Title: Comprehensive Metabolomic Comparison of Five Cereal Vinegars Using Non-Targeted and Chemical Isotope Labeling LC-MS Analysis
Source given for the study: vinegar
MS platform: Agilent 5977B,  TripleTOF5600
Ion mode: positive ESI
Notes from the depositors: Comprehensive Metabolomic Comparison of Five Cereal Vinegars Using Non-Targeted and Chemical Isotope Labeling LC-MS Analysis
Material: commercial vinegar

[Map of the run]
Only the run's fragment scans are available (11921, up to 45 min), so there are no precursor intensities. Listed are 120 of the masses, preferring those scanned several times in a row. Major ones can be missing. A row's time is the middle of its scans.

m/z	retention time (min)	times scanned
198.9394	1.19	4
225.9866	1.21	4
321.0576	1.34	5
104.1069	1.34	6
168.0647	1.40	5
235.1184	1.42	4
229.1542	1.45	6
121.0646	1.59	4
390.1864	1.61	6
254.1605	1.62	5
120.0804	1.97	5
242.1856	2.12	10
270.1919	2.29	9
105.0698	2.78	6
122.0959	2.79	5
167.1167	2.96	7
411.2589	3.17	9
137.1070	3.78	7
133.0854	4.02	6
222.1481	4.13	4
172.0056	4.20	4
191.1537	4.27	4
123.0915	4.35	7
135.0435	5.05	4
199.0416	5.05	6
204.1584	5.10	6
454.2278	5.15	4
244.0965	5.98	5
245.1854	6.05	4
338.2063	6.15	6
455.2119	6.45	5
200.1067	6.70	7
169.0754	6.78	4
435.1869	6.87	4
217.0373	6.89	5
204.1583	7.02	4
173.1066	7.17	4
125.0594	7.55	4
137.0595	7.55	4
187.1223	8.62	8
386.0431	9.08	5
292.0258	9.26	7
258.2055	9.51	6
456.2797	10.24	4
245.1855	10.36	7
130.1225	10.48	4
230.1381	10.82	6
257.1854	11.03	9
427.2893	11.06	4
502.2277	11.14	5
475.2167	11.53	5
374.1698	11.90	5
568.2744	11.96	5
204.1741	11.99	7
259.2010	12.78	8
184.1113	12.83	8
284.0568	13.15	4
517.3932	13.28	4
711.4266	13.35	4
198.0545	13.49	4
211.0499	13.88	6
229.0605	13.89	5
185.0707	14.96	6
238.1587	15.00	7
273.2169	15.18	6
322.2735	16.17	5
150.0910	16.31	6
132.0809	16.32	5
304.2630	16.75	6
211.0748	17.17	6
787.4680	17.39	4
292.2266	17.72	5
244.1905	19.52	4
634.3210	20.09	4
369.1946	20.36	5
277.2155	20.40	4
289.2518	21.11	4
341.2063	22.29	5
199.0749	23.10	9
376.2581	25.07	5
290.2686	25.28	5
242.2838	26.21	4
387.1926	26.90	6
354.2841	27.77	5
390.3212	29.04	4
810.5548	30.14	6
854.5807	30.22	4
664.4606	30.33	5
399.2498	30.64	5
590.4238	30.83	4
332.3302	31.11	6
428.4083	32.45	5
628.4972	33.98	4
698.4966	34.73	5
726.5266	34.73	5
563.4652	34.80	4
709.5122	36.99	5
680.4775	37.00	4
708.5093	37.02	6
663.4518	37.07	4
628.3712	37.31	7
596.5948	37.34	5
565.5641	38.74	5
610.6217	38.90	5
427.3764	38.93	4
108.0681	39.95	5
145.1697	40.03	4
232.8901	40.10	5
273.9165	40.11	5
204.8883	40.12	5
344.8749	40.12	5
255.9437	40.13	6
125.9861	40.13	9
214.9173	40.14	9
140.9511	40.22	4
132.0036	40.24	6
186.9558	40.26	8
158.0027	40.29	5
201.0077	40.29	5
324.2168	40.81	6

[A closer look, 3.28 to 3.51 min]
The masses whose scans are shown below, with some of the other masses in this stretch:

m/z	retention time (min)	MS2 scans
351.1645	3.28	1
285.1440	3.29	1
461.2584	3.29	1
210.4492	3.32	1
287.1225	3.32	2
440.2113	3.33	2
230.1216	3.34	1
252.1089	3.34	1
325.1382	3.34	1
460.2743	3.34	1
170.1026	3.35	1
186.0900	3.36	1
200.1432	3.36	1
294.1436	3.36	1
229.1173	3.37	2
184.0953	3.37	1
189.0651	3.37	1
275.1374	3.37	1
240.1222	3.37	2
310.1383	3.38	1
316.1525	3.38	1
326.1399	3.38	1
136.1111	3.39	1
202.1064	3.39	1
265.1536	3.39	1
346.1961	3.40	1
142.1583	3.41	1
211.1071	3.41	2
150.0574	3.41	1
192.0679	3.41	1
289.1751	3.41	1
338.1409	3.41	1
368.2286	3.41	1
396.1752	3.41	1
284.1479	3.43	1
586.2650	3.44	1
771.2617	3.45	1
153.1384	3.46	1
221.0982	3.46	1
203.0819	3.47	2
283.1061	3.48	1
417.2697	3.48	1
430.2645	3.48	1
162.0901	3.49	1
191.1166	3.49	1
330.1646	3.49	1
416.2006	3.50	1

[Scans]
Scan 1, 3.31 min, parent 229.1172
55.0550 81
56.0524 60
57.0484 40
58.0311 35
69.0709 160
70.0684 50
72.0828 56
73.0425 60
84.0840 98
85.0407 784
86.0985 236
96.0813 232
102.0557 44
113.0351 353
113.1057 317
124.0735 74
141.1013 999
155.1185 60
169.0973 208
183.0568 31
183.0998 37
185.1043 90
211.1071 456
Ion formula C10H17N2O4+; adduct and structure open. Confidence 1.00. Likely class: Carboxylic acids and derivatives.

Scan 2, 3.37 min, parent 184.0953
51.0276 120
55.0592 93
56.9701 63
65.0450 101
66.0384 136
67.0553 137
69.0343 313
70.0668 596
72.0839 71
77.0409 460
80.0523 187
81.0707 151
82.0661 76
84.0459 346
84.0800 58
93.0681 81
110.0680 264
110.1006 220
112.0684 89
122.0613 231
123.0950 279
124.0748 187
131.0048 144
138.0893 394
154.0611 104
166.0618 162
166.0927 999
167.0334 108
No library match. No formula scored well. Precursor loses C2H4O2 to 124.0748. Fragments with one fitting formula: 84.0800 C5H10N+.

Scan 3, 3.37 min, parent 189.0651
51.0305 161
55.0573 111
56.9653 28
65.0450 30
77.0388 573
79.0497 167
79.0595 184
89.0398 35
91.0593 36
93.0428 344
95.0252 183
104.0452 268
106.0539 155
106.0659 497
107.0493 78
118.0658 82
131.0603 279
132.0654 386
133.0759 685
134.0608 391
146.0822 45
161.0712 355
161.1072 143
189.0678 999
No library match. Tentative formulas, best first: C10H9N2O2+ 0.66. If right, neutral C10H8N2O2, [M+H]+. Precursor loses CO to 161.0712. Fragments with one fitting formula: 133.0759 C8H9N2+, 131.0603 C8H7N2+, 118.0658 C8H8N+, 106.0659 C7H8N+, 77.0388 C6H5+.

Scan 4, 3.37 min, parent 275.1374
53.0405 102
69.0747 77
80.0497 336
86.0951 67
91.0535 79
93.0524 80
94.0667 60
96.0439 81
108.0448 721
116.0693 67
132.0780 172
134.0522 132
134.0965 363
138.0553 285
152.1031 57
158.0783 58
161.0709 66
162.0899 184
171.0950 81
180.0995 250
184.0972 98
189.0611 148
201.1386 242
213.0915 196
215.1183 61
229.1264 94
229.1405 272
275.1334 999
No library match. Tentative formulas, best first: C15H19N2O3+ 0.19. Precursor loses C2H2O3 to 201.1386. Fragments with one fitting formula: 134.0965 C9H12N+, 80.0497 C5H6N+.

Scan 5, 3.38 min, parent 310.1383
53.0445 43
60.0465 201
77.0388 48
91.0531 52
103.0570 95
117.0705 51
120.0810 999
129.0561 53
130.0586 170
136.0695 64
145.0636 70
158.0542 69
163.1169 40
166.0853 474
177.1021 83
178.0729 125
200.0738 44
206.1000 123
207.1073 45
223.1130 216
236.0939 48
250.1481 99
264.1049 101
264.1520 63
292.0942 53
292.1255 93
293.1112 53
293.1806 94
Ion C14H20N3O5+, likely [M+H]+ of C14H19N3O5; structure open. Confidence 0.72.
Chance of each structure for C14H19N3O5 [M+H]+:
- Ser-Gly-Phe, NC(CO)C(=O)NCC(=O)NC(Cc1ccccc1)C(=O)O, p=0.29
- Phe-Gly-Ser, NC(Cc1ccccc1)C(=O)NCC(=O)NC(CO)C(=O)O, p=0.14
- Ser-Phe-Gly, NC(CO)C(=O)NC(Cc1ccccc1)C(=O)NCC(=O)O, p=0.05
- Gly-Phe-Ser, NCC(=O)NC(Cc1ccccc1)C(=O)NC(CO)C(=O)O, p=0.04
- not listed, p=0.48

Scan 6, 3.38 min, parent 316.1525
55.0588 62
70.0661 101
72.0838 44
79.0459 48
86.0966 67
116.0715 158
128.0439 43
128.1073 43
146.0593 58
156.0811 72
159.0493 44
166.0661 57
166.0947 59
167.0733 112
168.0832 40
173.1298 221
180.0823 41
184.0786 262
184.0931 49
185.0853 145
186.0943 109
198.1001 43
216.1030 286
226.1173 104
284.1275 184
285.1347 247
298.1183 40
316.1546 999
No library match. No formula scored well. Precursor loses CH4O to 284.1275. Fragments with one fitting formula: 156.0811 C11H10N+, 116.0715 C5H10NO2+, 86.0966 C5H12N+, 70.0661 C4H8N+. Possible markers: 86.0966 (leucine or isoleucine immonium), 70.0661 (proline immonium).

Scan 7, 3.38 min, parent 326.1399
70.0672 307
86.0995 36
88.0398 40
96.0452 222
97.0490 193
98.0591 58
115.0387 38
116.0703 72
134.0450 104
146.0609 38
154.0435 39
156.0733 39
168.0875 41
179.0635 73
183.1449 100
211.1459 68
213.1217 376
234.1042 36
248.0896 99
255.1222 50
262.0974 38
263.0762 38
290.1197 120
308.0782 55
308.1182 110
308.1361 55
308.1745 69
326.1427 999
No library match. No formula scored well. Precursor loses 2 H2O to 290.1197. Fragments with one fitting formula: 116.0703 C5H10NO2+, 115.0387 C5H7O3+, 96.0452 C5H6NO+, 88.0398 C3H6NO2+.

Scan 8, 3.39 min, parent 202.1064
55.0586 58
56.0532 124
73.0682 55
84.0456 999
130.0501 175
Ion C9H16NO4+, likely [M+H]+ of C9H15NO4; structure open. Confidence 0.83. Likely class: Carboxylic acids and derivatives.

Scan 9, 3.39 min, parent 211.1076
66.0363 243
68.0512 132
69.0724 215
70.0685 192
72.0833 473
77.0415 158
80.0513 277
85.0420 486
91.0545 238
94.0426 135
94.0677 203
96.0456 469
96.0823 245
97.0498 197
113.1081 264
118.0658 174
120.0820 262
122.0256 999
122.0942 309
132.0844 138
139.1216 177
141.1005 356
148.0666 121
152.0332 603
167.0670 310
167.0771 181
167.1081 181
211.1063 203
Ion formula C10H15N2O3+; adduct and structure open. This scan alone may not settle the call. Much of the strong signal is not assigned to this ion.

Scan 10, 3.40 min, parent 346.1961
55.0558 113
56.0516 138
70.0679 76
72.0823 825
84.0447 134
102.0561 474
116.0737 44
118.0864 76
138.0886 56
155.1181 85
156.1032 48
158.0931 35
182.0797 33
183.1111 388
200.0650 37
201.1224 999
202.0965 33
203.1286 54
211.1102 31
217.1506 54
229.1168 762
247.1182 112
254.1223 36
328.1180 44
Ion formula C15H28N3O6+; adduct and structure open. This scan alone may not settle the call.

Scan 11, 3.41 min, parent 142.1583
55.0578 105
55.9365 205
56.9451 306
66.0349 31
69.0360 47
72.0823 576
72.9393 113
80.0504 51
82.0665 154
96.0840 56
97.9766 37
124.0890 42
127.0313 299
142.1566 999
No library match. No formula scored well.

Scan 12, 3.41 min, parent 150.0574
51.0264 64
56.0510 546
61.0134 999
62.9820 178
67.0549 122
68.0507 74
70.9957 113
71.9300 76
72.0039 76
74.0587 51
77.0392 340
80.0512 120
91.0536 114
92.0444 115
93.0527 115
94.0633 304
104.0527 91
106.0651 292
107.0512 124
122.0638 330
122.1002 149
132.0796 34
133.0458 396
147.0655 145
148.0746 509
Ion C5H12NO2S+, likely [M+H]+ of C5H11NO2S; structure open. Much of the strong signal is not assigned to this ion.

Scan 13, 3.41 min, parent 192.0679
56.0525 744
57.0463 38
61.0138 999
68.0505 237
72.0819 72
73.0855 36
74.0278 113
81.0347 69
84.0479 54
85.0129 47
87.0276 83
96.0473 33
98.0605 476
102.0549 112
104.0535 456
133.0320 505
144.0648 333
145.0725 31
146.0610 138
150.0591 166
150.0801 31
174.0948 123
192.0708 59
[M+H]+ of C7H13NO3S; best candidate, uncertain: N-acetyl-dl-methionine, CSCCC(NC(C)=O)C(=O)O. Confidence 0.57. Likely class: Carboxylic acids and derivatives.
Chance of each structure for C7H13NO3S [M+H]+:
- N-acetyl-dl-methionine, CSCCC(NC(C)=O)C(=O)O, p=0.57
- not listed, p=0.43

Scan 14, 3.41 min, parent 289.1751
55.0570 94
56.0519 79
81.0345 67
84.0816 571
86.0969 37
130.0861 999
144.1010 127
Ion C13H25N2O5+, likely [M+H]+ of C13H24N2O5; structure open. Confidence 0.97. Likely class: Carboxylic acids and derivatives.

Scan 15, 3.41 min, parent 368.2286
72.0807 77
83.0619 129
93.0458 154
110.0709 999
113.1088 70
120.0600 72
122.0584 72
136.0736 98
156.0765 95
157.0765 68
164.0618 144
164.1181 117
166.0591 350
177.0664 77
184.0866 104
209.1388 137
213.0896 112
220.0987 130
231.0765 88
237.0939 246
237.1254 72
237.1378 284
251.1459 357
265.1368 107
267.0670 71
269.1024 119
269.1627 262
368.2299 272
Tentative composition C17H30N5O4+. Confidence 0.57.
Chance of each structure for C17H29N5O4 [M+H]+:
- CC(C)CC(NC(=O)C(Cc1cnc[nH]1)NC(=O)C(N)C(C)C)C(=O)O, p=0.11
- CCC(C)C(NC(=O)C(Cc1cnc[nH]1)NC(=O)C(N)C(C)C)C(=O)O, p=0.10
- CC(C)CC(N)C(=O)NC(Cc1cnc[nH]1)C(=O)NC(C(=O)O)C(C)C, p=0.05
- not listed, p=0.74

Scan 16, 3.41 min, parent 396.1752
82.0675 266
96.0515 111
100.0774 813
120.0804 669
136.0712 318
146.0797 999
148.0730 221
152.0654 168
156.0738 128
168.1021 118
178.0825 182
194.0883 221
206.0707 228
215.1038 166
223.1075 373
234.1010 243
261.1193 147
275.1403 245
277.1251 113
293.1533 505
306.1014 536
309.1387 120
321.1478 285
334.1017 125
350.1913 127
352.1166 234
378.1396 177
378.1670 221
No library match. No formula scored well. Precursor loses H2O to 378.1670. Fragments with one fitting formula: 120.0804 C8H10N+. Possible markers: 120.0804 (phenylalanine immonium).

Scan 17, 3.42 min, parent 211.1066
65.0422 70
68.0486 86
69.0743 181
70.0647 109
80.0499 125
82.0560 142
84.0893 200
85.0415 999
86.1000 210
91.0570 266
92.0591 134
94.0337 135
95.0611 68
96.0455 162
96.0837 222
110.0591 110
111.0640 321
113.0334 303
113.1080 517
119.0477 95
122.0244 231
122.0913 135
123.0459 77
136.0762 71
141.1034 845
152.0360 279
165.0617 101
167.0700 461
Tentative composition C10H15N2O3+.

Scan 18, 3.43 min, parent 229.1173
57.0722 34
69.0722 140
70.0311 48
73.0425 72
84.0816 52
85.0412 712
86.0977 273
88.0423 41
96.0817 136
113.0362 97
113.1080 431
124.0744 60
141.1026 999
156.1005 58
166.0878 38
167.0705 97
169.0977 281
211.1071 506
Ion C10H17N2O4+, likely [M+H]+ of C10H16N2O4; structure open. Confidence 0.97. Likely class: Carboxylic acids and derivatives.
Chance of each structure for C10H16N2O4 [M+H]+:
- 2-(5-butan-2-yl-3,6-dioxopiperazin-2-yl)acetic acid, CCC(C)C1NC(=O)C(CC(=O)O)NC1=O (in silico), p=0.10
- CC(C)CC1NC(=O)C(CC(=O)O)NC1=O, p=0.09
- not listed, p=0.81

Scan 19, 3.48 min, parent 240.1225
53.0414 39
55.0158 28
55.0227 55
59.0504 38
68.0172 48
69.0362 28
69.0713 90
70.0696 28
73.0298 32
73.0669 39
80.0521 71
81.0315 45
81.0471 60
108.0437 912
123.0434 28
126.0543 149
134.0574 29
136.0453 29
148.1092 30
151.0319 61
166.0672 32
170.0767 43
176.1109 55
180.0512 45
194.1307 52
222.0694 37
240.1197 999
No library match. Tentative formulas, best first: C12H18NO4+ 0.19.

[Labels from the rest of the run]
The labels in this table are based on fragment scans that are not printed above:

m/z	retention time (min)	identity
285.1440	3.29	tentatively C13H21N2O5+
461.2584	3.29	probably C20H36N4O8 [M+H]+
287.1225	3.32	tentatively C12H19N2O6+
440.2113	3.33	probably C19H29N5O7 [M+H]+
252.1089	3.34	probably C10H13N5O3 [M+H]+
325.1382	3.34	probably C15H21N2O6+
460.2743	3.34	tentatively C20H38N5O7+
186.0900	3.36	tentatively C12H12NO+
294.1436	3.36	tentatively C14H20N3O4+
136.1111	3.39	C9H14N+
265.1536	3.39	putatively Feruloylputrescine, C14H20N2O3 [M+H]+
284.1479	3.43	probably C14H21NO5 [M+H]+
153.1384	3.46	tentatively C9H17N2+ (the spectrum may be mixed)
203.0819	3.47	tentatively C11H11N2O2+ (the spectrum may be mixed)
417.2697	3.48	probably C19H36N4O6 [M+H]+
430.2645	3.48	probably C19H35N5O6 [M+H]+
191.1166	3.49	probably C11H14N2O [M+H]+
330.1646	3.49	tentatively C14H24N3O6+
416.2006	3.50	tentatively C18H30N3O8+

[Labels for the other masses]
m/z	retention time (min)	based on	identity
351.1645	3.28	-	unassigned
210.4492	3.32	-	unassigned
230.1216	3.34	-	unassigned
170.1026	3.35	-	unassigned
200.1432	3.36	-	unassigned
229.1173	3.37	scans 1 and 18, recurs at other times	probably C10H16N2O4 [M+H]+ (perhaps background, or a peak's tail)
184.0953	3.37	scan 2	unassigned
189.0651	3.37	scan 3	unassigned
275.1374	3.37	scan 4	unassigned
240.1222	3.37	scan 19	unassigned
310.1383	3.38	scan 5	probably C14H19N3O5 [M+H]+
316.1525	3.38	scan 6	unassigned
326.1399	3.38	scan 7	unassigned
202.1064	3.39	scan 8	probably C9H15NO4 [M+H]+
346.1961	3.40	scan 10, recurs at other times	probably C15H28N3O6+ (perhaps background, or a peak's tail)
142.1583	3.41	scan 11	unassigned
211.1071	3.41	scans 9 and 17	probably C10H15N2O3+ (the spectrum may be mixed)
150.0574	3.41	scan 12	probably C5H11NO2S [M+H]+ (the spectrum may be mixed)
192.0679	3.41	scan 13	tentatively N-acetyl-dl-methionine, C7H13NO3S [M+H]+
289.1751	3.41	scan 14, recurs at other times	probably C13H24N2O5 [M+H]+ (perhaps background, or a peak's tail)
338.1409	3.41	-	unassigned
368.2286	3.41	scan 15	tentatively C17H30N5O4+
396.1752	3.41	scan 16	unassigned
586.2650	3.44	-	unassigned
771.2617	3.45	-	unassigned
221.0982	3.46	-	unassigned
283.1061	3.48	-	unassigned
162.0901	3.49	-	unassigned